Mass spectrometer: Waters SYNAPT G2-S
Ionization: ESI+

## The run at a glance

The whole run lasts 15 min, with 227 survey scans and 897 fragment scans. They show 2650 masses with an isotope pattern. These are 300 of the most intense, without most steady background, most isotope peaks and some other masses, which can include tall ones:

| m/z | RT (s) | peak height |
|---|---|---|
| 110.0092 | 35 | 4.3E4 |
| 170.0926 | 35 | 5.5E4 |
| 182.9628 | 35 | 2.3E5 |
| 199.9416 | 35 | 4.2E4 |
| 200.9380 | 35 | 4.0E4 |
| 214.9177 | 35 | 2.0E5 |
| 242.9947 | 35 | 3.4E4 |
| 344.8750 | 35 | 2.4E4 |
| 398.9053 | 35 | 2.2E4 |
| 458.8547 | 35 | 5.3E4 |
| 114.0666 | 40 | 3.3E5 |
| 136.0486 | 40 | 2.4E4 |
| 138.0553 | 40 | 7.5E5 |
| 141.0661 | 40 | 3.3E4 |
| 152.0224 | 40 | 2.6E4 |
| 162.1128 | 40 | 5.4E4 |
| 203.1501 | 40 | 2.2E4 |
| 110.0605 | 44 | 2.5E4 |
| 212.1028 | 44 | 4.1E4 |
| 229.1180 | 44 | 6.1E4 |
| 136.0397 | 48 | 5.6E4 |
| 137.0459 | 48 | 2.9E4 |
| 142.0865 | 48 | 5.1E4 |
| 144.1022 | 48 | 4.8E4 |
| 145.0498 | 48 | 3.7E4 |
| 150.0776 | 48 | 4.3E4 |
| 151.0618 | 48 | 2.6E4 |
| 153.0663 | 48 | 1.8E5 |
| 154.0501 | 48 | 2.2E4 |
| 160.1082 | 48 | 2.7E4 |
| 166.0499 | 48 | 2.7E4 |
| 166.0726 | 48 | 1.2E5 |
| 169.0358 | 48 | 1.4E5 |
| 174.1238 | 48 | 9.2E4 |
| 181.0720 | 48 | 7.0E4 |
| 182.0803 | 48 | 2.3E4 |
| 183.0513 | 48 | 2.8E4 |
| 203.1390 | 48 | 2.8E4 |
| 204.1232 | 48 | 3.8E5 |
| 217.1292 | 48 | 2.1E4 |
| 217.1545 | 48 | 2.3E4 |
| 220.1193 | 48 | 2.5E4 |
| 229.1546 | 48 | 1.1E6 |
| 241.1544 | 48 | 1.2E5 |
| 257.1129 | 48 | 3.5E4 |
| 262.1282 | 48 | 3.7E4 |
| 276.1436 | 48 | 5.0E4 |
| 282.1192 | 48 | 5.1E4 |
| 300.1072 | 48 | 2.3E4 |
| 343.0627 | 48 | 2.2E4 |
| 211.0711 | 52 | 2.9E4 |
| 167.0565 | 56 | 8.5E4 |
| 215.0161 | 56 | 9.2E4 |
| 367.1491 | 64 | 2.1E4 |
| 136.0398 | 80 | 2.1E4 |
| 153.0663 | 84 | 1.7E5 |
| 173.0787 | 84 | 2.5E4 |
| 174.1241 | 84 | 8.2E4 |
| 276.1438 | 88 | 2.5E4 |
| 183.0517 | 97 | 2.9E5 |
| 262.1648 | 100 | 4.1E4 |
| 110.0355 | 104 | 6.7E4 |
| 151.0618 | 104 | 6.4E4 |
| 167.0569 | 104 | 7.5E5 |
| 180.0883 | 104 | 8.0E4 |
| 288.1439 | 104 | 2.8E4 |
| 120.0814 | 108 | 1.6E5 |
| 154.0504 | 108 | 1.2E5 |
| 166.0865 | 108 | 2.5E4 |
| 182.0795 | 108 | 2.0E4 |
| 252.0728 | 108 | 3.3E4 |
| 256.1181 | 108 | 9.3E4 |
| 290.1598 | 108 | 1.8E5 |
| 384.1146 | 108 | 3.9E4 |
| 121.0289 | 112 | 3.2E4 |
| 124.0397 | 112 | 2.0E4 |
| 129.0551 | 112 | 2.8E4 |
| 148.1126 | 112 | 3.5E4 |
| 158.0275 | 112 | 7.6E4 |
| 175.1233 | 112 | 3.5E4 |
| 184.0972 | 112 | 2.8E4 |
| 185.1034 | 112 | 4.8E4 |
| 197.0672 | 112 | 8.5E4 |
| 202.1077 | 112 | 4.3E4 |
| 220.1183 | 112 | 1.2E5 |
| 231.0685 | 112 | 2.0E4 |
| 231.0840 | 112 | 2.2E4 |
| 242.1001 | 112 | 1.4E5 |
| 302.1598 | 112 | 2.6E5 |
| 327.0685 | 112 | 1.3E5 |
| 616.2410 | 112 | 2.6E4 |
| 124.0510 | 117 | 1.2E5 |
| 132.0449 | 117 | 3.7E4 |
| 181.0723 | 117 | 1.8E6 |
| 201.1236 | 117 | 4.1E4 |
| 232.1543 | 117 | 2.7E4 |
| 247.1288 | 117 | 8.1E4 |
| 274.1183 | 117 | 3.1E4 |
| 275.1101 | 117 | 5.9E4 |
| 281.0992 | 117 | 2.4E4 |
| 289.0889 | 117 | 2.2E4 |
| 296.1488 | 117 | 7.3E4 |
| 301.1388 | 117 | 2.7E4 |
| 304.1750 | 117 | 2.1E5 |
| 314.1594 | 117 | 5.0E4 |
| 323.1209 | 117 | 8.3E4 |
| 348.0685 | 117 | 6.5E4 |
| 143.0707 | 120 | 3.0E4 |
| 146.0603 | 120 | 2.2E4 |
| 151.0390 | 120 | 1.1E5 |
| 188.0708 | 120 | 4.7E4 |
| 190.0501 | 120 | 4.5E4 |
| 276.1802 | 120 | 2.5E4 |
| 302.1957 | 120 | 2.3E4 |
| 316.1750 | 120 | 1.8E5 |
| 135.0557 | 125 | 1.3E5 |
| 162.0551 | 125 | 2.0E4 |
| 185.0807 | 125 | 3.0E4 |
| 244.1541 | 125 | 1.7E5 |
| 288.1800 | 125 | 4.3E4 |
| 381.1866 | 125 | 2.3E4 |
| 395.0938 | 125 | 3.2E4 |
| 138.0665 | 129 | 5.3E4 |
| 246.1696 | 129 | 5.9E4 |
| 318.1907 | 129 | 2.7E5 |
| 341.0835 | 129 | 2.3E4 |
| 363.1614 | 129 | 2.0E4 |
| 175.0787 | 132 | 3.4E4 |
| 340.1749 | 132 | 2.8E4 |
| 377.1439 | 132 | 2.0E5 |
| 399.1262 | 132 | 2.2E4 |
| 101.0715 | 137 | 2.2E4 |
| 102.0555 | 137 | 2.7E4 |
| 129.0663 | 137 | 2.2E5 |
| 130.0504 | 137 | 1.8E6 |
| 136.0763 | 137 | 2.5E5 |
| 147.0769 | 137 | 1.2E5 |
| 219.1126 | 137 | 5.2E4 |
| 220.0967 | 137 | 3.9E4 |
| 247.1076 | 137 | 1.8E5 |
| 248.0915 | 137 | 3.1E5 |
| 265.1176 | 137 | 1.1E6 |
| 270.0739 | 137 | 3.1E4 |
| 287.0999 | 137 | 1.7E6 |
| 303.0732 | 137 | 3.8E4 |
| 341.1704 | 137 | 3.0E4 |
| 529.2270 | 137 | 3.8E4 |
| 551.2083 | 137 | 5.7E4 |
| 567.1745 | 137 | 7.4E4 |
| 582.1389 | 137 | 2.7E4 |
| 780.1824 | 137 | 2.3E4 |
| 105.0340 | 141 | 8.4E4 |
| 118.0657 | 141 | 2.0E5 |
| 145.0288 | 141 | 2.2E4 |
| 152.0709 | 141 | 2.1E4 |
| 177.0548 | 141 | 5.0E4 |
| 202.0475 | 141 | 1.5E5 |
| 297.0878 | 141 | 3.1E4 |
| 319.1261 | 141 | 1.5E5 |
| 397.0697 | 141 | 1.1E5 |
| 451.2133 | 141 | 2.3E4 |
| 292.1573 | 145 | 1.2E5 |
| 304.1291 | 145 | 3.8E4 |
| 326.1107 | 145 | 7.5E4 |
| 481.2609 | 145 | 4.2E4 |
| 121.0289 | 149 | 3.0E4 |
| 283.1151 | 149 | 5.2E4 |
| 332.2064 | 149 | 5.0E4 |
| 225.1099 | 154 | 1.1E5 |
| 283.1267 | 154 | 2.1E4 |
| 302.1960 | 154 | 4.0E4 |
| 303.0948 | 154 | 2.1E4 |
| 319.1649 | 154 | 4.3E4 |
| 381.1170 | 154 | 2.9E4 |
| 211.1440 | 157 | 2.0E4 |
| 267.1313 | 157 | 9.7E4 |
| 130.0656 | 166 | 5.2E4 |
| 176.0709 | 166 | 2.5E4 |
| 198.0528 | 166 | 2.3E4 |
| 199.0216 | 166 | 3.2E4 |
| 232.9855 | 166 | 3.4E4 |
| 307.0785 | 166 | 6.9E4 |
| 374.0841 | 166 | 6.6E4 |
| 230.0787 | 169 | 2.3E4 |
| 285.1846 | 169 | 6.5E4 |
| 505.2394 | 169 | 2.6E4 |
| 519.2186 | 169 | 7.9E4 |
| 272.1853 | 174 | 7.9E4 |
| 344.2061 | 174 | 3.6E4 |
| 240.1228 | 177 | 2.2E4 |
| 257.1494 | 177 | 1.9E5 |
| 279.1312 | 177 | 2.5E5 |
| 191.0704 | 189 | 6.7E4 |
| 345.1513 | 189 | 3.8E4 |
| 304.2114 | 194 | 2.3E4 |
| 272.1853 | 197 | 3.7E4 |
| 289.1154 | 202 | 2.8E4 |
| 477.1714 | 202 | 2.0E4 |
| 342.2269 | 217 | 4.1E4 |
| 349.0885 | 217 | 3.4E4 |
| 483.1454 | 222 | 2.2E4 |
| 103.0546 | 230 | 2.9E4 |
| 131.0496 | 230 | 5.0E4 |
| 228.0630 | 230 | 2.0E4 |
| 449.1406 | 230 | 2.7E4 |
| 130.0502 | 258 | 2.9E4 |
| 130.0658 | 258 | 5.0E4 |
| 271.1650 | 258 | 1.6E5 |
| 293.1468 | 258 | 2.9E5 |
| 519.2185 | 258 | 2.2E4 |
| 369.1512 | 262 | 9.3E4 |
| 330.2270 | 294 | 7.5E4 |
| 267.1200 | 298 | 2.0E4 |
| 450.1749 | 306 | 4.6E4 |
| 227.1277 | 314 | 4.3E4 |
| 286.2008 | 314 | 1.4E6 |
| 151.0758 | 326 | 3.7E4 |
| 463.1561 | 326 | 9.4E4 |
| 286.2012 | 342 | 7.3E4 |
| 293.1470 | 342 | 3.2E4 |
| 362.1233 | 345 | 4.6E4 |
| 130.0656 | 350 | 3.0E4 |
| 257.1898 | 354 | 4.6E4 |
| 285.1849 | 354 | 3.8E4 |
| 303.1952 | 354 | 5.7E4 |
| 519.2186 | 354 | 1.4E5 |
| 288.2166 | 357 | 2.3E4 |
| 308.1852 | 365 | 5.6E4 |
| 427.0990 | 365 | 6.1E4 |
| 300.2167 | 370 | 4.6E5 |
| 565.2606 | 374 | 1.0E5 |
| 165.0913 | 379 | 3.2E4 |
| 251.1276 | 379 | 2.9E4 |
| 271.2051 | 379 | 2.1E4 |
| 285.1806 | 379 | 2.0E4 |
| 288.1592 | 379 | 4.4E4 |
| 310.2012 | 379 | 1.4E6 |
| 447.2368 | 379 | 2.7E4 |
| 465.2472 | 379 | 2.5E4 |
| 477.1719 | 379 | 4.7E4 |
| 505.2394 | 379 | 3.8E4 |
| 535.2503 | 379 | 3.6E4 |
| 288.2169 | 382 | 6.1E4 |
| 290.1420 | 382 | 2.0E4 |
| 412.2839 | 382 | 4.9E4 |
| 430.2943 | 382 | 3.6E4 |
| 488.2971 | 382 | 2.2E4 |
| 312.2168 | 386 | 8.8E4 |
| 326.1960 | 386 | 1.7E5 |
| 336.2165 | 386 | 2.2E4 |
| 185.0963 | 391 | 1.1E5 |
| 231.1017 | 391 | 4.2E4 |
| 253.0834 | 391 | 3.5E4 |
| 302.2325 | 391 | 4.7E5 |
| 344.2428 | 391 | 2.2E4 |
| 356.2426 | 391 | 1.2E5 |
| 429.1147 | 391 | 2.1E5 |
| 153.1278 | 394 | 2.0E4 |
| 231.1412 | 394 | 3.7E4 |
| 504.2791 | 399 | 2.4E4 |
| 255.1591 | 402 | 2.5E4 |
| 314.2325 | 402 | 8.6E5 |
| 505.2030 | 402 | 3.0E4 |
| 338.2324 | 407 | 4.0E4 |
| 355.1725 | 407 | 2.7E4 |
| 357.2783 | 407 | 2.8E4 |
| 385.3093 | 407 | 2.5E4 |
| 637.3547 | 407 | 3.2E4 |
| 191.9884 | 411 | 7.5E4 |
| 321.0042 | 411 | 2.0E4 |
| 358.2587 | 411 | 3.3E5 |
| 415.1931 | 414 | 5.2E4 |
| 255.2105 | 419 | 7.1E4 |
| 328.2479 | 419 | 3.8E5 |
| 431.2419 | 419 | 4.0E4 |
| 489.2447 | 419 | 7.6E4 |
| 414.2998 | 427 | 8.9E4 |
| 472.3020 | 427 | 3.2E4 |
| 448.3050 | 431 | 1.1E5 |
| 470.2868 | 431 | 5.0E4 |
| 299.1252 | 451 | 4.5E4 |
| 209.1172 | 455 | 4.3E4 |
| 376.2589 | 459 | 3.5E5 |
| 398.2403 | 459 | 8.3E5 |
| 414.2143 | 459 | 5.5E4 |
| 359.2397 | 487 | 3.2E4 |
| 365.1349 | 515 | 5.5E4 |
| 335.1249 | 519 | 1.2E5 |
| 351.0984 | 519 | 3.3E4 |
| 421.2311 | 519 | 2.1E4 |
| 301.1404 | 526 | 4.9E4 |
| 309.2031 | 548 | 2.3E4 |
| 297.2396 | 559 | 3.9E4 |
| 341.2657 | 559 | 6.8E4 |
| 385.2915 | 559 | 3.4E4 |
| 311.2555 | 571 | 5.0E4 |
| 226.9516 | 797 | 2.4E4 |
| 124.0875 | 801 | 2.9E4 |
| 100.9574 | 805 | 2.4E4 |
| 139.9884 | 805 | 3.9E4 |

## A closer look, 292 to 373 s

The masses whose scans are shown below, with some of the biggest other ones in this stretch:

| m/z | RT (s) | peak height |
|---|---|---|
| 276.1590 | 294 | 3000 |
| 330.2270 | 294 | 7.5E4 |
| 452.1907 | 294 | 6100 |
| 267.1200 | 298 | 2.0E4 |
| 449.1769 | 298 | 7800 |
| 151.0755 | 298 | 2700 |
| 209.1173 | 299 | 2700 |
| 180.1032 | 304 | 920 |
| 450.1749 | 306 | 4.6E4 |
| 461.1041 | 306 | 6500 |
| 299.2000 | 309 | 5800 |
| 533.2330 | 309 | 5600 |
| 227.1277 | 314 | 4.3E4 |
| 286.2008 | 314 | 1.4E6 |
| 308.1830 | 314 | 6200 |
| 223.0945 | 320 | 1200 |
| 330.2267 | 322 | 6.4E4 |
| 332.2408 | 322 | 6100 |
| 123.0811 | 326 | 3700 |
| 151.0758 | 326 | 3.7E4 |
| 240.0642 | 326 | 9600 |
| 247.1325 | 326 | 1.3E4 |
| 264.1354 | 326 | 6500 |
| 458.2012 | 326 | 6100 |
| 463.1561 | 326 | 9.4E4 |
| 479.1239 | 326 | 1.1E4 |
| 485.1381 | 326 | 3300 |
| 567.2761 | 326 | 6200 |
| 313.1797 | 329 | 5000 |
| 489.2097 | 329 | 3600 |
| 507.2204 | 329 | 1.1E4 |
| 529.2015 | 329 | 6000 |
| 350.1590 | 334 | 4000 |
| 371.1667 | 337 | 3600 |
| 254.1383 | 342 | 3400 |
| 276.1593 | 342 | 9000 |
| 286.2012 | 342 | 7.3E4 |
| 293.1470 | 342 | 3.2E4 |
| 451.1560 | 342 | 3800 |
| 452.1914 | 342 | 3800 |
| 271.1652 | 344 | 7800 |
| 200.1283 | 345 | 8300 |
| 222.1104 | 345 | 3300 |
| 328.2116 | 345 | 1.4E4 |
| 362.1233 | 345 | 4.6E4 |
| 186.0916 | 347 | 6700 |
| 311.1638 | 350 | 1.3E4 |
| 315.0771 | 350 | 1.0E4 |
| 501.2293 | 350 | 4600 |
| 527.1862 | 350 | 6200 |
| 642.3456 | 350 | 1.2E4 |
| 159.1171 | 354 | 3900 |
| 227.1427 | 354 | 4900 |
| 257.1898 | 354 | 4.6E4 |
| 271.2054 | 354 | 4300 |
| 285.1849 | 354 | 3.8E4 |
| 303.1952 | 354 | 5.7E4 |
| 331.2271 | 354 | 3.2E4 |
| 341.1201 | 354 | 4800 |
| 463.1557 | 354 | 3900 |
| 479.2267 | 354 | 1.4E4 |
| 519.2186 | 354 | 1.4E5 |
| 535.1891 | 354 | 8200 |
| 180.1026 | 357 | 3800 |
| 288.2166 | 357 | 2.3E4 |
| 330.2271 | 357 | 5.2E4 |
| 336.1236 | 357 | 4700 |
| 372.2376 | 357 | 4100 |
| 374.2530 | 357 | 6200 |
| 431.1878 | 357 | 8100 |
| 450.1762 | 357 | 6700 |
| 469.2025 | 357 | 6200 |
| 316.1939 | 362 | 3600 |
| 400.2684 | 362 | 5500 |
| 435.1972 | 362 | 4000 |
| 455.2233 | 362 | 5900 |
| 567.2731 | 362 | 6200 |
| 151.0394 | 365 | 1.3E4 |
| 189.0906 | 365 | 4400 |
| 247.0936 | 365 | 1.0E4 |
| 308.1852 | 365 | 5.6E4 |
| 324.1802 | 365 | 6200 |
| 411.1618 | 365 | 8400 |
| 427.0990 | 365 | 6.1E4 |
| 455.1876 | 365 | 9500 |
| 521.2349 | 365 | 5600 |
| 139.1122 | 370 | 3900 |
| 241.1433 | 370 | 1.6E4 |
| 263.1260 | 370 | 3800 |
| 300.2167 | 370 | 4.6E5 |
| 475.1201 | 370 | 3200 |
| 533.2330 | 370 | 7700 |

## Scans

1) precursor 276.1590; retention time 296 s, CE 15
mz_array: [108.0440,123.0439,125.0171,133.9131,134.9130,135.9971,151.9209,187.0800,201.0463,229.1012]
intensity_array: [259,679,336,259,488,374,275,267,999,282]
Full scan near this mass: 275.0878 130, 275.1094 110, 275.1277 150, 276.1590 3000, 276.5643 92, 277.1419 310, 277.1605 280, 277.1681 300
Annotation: Tentative composition C16H22NO3+. This scan alone may not settle the call. Much of the strong signal is not assigned to this ion.

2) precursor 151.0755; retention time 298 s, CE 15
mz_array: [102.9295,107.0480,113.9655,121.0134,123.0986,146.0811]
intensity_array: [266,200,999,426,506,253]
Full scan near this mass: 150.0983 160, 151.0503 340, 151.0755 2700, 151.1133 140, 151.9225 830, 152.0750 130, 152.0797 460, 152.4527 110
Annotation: Ion formula C9H11O2+; adduct and structure open. This scan alone may not settle the call. Much of the strong signal is not assigned to this ion.

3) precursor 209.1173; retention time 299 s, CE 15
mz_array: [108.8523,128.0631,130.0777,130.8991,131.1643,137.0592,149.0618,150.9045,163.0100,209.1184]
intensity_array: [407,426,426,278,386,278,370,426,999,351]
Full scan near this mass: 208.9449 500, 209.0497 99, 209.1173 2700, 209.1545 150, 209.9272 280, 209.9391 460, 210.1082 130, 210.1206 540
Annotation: Ion formula C12H17O3+; adduct and structure open. This scan alone may not settle the call. Much of the strong signal is not assigned to this ion.

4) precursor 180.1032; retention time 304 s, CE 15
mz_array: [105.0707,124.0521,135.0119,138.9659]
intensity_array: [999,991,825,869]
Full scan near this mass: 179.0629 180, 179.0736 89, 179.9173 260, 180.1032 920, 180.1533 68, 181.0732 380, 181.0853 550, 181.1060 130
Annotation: Ion formula C10H14NO2+; adduct and structure open. This scan alone may not settle the call. Estimated probability 0.97. The spectrum may be mixed.
Peaks:
105.0707 C8H9+

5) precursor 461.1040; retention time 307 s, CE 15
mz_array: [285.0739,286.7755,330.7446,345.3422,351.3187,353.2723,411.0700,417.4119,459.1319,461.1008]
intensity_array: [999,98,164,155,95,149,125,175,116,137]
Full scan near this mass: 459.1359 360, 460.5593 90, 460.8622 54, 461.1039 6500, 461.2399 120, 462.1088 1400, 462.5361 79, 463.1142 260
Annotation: Likely formula C22H20O11 ([M+H]+, ion C22H21O11+). This scan alone may not settle the call. Estimated probability 0.74.
Ranked candidates for C22H20O11 [M+H]+:
Acacetin 7-O-glucuronide, COc1ccc(-c2cc(=O)c3c(O)cc(OC4OC(C(=O)O)C(O)C(O)C4O)cc3o2)cc1 (15%)
Oroxyloside, COc1c(OC2OC(C(=O)O)C(O)C(O)C2O)cc2oc(-c3ccccc3)cc(=O)c2c1O (6%)
Cc1ccc(-c2cc(=O)c3c(O)cc(OC4OC(C(=O)O)C(O)C(O)C4O)cc3o2)cc1O (4%)
Wogonoside, COc1c(OC2OC(C(=O)O)C(O)C(O)C2O)cc(O)c2c(=O)cc(-c3ccccc3)oc12 (3%)
other (72%)
Peaks:
285.0739 C16H13O5+
411.0700 C21H15O9+

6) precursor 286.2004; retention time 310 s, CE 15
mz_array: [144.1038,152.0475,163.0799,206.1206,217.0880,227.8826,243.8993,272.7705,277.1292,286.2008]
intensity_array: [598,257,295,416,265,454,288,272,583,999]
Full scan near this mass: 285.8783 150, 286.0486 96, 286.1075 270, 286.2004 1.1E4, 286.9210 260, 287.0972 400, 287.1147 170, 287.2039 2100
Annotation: Tentative composition C15H28NO4+. This scan alone may not settle the call. Much of the strong signal is not assigned to this ion.

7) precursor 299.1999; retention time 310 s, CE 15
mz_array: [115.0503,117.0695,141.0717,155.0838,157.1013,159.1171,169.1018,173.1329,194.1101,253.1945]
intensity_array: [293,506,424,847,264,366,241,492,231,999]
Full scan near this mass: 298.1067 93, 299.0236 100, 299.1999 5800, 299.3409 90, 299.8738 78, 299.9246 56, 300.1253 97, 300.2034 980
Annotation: Ion formula C20H27O2+; adduct and structure open. Much of the strong signal is not assigned to this ion.

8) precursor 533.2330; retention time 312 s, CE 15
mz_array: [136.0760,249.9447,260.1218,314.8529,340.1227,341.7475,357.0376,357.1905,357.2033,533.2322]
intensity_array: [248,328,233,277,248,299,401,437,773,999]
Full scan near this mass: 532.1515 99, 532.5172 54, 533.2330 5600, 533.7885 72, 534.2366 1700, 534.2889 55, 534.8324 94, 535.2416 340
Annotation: Tentative composition C26H38NaO10+. This scan alone may not settle the call.

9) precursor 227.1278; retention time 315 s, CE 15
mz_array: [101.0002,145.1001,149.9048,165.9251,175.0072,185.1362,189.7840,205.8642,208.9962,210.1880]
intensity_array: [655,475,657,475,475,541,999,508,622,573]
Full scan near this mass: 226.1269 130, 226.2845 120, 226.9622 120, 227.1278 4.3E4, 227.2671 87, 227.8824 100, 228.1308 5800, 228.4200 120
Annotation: Tentative composition C12H19O4+. Possibly formed in the source. Much of the strong signal is not assigned to this ion.

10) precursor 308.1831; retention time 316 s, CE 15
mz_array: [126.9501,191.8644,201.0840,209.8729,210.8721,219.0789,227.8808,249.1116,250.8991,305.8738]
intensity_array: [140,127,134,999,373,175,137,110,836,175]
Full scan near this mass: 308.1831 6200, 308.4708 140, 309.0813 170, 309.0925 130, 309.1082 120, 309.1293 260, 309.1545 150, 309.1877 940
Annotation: Tentative composition C15H27NNaO4+. This ion alone may not settle the call. Much of the strong signal is not assigned to this ion.

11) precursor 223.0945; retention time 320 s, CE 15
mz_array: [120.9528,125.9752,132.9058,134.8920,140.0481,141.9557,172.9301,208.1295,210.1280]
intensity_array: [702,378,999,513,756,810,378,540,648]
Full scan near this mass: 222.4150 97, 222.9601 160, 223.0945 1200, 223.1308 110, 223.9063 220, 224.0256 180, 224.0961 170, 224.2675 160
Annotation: Tentative composition C12H15O4+. This scan alone may not settle the call. Much of the strong signal is not assigned to this ion. The spectrum may be mixed.

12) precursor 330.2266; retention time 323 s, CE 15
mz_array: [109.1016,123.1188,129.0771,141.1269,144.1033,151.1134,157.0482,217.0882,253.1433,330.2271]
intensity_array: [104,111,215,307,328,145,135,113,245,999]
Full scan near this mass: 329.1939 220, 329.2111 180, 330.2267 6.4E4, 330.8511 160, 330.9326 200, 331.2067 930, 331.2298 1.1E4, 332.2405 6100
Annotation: Tentative composition C17H32NO5+.

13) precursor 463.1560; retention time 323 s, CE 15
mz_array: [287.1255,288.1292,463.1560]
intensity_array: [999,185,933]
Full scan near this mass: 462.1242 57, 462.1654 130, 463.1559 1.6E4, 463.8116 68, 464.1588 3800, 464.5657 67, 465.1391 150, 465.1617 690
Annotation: Tentative composition C21H28NaO10+. This scan alone may not settle the call. Estimated probability 0.80.
Peaks:
287.1255 C15H20NaO4+
463.1560 C21H28NaO10+ (precursor)

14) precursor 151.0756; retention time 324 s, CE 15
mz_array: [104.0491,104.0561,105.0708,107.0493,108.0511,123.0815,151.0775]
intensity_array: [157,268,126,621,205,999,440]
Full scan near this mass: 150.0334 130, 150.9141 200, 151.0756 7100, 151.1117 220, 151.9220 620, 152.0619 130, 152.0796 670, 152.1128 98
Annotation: Likely formula C9H10O2 ([M+H]+, ion C9H11O2+). Estimated probability 0.86.
Peaks:
105.0708 C8H9+
107.0493 C7H7O+
123.0815 C8H11O+

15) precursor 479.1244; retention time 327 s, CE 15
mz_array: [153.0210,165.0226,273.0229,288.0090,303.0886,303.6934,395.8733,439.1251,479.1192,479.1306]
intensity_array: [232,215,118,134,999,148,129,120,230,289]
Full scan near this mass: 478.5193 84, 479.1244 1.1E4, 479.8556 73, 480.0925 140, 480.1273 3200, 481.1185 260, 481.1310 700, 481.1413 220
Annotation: Formula candidates: C20H23N4O8S+ 0.16. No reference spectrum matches.

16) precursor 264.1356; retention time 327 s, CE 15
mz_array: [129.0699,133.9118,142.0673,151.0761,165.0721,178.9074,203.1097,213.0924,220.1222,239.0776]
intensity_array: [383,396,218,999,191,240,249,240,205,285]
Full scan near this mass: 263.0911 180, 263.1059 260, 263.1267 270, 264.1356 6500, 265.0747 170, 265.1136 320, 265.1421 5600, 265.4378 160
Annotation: Small ions: 129.0699 C10H9+. No formula scored well. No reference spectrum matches.

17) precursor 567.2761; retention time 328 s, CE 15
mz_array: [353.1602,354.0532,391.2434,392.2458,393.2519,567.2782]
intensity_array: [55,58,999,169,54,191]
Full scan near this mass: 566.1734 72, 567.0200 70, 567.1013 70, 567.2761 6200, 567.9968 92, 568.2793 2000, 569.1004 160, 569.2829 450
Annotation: Likely formula C27H44O11 ([M+Na]+, ion C27H44NaO11+). This scan alone may not settle the call. Estimated probability 0.84.
Peaks:
391.2434 C21H36NaO5+
567.2782 C27H44NaO11+ (precursor)

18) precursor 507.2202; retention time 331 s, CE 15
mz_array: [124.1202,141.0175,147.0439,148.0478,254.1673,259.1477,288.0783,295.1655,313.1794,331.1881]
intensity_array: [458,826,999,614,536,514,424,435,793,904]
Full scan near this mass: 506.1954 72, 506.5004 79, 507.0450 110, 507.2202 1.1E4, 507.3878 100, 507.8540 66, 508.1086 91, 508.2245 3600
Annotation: Tentative composition C26H35O10+. This ion alone may not settle the call. Estimated probability 0.62.
Peaks:
141.0175 C6H5O4+
147.0439 C9H7O2+
259.1477 C20H19+
313.1794 C20H25O3+
331.1881 C20H27O4+

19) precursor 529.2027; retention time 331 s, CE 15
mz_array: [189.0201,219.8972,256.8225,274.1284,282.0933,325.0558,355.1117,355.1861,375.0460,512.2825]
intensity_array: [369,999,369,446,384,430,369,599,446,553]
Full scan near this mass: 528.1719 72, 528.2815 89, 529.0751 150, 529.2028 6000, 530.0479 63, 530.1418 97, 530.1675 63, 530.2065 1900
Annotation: Tentative composition C26H34NaO10+. This scan alone may not settle the call. Much of the strong signal is not assigned to this ion.

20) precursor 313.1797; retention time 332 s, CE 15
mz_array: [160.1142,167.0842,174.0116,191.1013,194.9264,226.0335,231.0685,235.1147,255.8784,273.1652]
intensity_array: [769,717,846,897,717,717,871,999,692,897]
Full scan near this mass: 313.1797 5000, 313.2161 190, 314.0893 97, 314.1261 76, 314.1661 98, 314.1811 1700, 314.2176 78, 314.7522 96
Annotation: Comes out with scan 18, whose fragments include this mass, so it may be a piece formed before the scan. Without that clue: Tentative composition C20H25O3+. This scan alone may not settle the call. Much of the strong signal is not assigned to this ion.

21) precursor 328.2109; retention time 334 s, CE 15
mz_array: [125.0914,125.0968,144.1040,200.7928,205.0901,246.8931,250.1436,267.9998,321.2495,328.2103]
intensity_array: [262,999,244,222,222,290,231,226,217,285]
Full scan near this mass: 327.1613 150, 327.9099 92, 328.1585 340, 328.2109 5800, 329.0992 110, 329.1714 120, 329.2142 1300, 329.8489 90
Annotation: Tentative composition C17H30NO5+. This ion alone may not settle the call. Much of the strong signal is not assigned to this ion.

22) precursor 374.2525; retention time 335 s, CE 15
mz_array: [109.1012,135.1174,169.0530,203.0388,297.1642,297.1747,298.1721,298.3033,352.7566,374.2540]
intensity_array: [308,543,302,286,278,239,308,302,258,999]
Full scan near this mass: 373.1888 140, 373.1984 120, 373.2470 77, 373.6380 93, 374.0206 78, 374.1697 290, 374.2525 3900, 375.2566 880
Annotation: Tentative composition C19H36NO6+. This scan alone may not settle the call. Much of the strong signal is not assigned to this ion.

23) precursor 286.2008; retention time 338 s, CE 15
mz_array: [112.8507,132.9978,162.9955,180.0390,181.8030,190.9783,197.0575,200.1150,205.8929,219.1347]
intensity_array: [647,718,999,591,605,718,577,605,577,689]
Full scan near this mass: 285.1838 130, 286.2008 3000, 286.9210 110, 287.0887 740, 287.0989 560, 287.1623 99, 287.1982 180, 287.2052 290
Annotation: Tentative composition C15H28NO4+. This scan alone may not settle the call. Much of the strong signal is not assigned to this ion.

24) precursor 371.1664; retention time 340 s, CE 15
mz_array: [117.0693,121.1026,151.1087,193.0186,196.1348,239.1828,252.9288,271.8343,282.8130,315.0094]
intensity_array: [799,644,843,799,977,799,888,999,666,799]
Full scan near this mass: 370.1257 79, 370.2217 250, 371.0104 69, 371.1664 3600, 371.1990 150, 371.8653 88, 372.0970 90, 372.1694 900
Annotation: Ion formula C16H28NaO8+; adduct and structure open. This scan alone may not settle the call. Much of the strong signal is not assigned to this ion.

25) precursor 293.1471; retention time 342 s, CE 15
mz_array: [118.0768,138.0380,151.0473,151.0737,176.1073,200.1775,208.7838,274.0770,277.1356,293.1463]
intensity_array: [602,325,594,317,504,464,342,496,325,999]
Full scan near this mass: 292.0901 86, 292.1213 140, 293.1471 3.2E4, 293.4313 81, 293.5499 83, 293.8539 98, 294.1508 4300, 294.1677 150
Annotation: Ion formula C13H22N2NaO4+; adduct and structure open. This scan alone may not settle the call.

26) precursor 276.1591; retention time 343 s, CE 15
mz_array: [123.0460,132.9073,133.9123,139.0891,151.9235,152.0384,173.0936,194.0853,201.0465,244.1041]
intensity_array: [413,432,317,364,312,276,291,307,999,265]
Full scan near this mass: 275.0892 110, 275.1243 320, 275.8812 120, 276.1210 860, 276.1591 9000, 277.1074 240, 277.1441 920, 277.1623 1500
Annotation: Ion formula C16H22NO3+; adduct and structure open. This scan alone may not settle the call. Much of the strong signal is not assigned to this ion.

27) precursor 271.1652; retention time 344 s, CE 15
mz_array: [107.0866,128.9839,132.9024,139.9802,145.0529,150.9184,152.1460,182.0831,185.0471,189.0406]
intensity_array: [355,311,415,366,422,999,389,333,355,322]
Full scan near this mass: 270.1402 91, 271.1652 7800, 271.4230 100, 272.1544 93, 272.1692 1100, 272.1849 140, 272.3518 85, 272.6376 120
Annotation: Tentative composition C13H23N2O4+. This scan alone may not settle the call. Much of the strong signal is not assigned to this ion.

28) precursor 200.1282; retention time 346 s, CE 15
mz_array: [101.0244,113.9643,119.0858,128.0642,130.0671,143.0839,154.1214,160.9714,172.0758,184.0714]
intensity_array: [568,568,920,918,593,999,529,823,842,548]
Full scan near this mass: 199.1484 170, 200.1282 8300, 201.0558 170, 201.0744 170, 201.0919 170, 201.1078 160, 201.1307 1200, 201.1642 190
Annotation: No formula scored well. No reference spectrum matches.

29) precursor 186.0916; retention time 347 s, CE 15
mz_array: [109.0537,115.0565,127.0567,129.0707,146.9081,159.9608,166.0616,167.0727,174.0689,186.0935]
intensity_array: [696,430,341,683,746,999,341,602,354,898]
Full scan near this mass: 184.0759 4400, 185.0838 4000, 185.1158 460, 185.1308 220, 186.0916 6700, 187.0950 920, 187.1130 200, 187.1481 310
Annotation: Small ions: 129.0707 C10H9+. No formula scored well. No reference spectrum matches.

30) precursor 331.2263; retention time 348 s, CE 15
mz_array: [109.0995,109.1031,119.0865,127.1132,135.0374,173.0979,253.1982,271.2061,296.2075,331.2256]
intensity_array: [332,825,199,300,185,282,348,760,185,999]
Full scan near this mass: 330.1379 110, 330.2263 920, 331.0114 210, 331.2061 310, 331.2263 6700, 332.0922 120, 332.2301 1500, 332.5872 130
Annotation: Tentative composition C21H31O3+. Much of the strong signal is not assigned to this ion.

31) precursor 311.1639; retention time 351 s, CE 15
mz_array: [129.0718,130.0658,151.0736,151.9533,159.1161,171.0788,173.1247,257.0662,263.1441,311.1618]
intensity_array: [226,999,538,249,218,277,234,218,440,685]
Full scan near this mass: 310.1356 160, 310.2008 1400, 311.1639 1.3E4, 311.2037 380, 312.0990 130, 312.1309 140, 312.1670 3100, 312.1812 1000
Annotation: Tentative composition C20H23O3+. This scan alone may not settle the call. Much of the strong signal is not assigned to this ion.

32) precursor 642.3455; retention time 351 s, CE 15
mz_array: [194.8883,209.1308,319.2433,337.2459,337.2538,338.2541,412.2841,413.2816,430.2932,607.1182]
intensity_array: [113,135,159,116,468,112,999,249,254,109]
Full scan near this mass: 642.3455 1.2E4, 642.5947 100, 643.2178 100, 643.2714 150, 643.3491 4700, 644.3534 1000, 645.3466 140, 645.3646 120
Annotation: Likely formula C32H51NO12 ([M+H]+, ion C32H52NO12+). Estimated probability 0.84. Likely class: Steroids and steroid derivatives.
Ranked candidates for C32H51NO12 [M+H]+:
CC(CCC(=O)NCC(=O)O)C1CCC2C3C(O)CC4CC(OC5OC(C(=O)O)C(O)C(O)C5O)CCC4(C)C3CC(O)C12C (38%)
CC(CCC(=O)NCC(=O)O)C1CCC2C3CCC4CC(OC5OC(C(=O)O)C(O)C(O)C5O)CC(O)C4(C)C3CC(O)C12C (8%)
other (54%)
Peaks:
319.2433 C24H31+
337.2538 C24H33O+
338.2541 C16H36NO6+
412.2841 C26H38NO3+
413.2816 C30H37O+

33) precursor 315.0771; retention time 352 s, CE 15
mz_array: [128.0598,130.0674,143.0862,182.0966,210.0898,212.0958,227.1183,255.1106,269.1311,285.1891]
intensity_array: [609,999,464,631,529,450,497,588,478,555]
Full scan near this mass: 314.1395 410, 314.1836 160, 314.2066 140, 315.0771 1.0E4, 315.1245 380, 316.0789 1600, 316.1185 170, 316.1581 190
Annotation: Small ions: 143.0862 C11H11+. No formula scored well. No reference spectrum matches.

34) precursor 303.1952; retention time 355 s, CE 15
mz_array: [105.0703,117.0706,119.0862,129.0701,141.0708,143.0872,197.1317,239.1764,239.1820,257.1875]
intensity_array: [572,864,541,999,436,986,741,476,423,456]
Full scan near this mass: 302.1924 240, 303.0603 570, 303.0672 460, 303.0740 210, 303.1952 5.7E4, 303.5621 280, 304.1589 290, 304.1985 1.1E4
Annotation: Likely formula C19H26O3 ([M+H]+, ion C19H27O3+). Estimated probability 0.84.
Ranked candidates for C19H26O3 [M+H]+:
CC12CCCC3(COC1=O)C1CCC4CC1(CCC23)CC4=O (7%)
Acalycixeniolide C, C=C=CCCC1C(=O)OCC2C(=C)CCC3OC3(C)CCC21 (3%)
other (90%)
Peaks:
105.0703 C8H9+
117.0706 C9H9+
119.0862 C9H11+
129.0701 C10H9+
141.0708 C11H9+
197.1317 C15H17+

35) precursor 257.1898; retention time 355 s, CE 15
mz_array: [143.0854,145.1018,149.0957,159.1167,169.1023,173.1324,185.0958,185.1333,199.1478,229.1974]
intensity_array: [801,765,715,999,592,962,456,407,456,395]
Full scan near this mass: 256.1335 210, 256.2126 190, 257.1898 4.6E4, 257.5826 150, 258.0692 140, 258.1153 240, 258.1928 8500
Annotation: Ion formula C18H25O+; adduct and structure open.

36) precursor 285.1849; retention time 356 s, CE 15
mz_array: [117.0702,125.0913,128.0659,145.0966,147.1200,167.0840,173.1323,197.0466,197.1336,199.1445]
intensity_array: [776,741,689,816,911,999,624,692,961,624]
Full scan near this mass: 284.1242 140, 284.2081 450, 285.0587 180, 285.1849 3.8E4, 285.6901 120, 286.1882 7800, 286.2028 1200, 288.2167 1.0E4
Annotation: Tentative composition C19H25O2+. Much of the strong signal is not assigned to this ion.

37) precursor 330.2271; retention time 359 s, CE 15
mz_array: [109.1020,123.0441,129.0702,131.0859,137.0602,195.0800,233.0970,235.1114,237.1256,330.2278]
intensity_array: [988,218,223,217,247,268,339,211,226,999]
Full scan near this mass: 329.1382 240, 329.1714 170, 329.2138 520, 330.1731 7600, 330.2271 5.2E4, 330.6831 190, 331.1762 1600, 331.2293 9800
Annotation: Tentative composition C17H32NO5+. Estimated probability 0.77.
Peaks:
109.1020 C8H13+
123.0441 C7H7O2+
129.0702 C10H9+
131.0859 C10H11+
137.0602 C8H9O2+
330.2278 C17H32NO5+ (precursor)

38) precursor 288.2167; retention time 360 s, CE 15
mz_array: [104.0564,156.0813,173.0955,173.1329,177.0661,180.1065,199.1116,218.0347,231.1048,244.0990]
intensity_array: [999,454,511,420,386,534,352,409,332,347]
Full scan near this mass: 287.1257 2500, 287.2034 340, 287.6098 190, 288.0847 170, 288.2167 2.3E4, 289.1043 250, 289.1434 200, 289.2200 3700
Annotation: Tentative composition C15H30NO4+. This scan alone may not settle the call. Much of the strong signal is not assigned to this ion.

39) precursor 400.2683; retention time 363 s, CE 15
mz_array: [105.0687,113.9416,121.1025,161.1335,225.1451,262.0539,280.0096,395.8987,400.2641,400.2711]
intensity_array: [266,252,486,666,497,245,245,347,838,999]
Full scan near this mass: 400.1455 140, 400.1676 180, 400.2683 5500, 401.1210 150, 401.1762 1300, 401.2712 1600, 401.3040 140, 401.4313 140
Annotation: Small ions: 161.1335 C12H17+, 121.1025 C9H13+. No formula scored well. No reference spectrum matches.

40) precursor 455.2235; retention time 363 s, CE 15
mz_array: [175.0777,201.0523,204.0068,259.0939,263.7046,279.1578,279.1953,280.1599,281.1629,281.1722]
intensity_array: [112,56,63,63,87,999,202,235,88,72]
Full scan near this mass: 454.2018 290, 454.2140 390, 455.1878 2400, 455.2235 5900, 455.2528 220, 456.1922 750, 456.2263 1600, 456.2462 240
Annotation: Likely formula C21H36O9 ([M+Na]+, ion C21H36NaO9+). This scan alone may not settle the call. Estimated probability 0.72.
Peaks:
281.1722 C14H26NaO4+

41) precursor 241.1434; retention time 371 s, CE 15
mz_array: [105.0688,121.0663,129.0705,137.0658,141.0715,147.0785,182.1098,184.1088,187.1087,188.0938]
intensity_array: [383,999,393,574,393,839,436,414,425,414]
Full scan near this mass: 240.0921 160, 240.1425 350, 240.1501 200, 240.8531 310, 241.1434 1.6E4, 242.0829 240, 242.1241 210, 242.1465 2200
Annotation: No formula scored well. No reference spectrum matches.

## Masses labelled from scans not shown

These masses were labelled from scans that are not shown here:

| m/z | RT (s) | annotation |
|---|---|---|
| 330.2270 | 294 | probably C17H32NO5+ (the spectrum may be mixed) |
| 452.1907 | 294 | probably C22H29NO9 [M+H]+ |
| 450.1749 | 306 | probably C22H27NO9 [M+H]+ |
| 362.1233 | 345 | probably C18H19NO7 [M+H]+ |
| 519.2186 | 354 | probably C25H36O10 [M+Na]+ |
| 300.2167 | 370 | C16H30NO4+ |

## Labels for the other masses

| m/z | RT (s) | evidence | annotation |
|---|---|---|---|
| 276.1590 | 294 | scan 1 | tentatively C16H22NO3+ (the spectrum may be mixed) |
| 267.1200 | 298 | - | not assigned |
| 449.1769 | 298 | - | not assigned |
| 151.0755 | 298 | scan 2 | probably C9H11O2+ (the spectrum may be mixed) |
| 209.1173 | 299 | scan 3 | probably C12H17O3+ (the spectrum may be mixed) |
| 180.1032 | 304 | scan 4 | probably C10H14NO2+ (the spectrum may be mixed) |
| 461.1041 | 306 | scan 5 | probably C22H20O11 [M+H]+ |
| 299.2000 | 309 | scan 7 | probably C20H27O2+ (the spectrum may be mixed) |
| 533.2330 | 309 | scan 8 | tentatively C26H38NaO10+ |
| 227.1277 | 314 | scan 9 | tentatively C12H19O4+ (the spectrum may be mixed) |
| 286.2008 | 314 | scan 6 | tentatively C15H28NO4+ (the spectrum may be mixed) |
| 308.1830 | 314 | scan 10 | tentatively C15H27NNaO4+ (the spectrum may be mixed) |
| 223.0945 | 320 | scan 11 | tentatively C12H15O4+ (the spectrum may be mixed) |
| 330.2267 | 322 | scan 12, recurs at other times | tentatively C17H32NO5+ (perhaps background, or a peak's tail) |
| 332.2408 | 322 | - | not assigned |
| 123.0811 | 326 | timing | probably an in-source fragment of the molecule that gives 151.0758 (C9H10O2) |
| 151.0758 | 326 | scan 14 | probably C9H10O2 [M+H]+ |
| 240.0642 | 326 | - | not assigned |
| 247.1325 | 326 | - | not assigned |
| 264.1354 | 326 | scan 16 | not assigned |
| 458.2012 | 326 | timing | probably [M+NH4]+ of the molecule that gives 463.1561 (tentatively C21H28O10) |
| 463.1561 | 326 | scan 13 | tentatively C21H28NaO10+, which with 458.2012 and 485.1381 fits [M+Na]+ of C21H28O10 |
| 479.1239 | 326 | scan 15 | not assigned |
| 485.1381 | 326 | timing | probably [M+2Na-H]+ of the molecule that gives 463.1561 (tentatively C21H28O10) |
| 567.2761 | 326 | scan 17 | probably C27H44O11 [M+Na]+ |
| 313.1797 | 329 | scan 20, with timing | C20H25O3+, probably an in-source fragment of the molecule that gives 507.2204 (tentatively C26H35O10+) |
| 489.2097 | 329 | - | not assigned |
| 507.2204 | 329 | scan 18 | tentatively C26H35O10+ |
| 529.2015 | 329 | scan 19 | tentatively C26H34NaO10+ (the spectrum may be mixed) |
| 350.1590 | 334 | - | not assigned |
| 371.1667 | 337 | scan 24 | probably C16H28NaO8+ (the spectrum may be mixed) |
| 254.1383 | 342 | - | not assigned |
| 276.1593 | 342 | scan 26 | probably C16H22NO3+ (the spectrum may be mixed) |
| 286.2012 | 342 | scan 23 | tentatively C15H28NO4+ (the spectrum may be mixed) |
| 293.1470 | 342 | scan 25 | probably C13H22N2NaO4+ |
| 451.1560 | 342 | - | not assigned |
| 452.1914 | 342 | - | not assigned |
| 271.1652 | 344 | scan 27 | tentatively C13H23N2O4+ (the spectrum may be mixed) |
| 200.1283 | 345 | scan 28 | not assigned |
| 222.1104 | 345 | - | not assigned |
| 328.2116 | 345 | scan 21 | tentatively C17H30NO5+ (the spectrum may be mixed) |
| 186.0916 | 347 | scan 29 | not assigned |
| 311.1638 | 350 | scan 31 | tentatively C20H23O3+ (the spectrum may be mixed) |
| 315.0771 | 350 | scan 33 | not assigned |
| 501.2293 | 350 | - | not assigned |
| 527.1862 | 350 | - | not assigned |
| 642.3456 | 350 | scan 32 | probably C32H51NO12 [M+H]+ |
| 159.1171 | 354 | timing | probably an in-source fragment of the molecule that gives 311.1638 (tentatively C20H23O3+) |
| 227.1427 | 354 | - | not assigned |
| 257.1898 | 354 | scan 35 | probably C18H25O+ |
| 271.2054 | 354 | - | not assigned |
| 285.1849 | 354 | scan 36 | tentatively C19H25O2+ (the spectrum may be mixed) |
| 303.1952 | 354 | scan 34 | probably C19H26O3 [M+H]+ |
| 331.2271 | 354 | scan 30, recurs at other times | tentatively C21H31O3+ (the spectrum may be mixed) (perhaps background, or a peak's tail) |
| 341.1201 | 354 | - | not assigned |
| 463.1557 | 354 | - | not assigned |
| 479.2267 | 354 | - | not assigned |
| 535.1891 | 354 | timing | probably [M+K]+ of the molecule that gives 519.2186 (C25H36O10) |
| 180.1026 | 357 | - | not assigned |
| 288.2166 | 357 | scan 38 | tentatively C15H30NO4+ (the spectrum may be mixed) |
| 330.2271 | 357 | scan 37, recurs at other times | tentatively C17H32NO5+ (perhaps background, or a peak's tail) |
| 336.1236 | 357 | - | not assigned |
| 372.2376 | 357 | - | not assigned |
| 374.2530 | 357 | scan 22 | tentatively C19H36NO6+ (the spectrum may be mixed) |
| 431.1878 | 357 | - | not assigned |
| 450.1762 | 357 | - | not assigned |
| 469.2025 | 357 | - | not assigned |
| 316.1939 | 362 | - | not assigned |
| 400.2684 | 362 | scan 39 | not assigned |
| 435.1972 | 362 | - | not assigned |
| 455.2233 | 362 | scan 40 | probably C21H36O9 [M+Na]+ |
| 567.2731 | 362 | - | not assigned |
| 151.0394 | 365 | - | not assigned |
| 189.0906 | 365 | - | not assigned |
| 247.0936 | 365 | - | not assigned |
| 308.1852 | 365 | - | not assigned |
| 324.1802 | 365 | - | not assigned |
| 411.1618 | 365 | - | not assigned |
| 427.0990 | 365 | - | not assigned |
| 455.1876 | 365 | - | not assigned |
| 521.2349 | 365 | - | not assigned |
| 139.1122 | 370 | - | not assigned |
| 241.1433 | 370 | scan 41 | not assigned |
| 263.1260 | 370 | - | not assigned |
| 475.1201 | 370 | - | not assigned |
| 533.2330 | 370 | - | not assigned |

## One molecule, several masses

- At 326 s, 2 masses probably come from one molecule, C9H10O2: 151.0758 [M+H]+ and 123.0811 fragment.
- At 326 s, 3 masses probably come from one molecule, C21H28O10: 463.1561 [M+Na]+, 458.2012 [M+NH4]+ and 485.1381 [M+2Na-H]+.
- At 354 s, 2 masses probably come from one molecule, C25H36O10: 519.2186 [M+Na]+ and 535.1891 [M+K]+.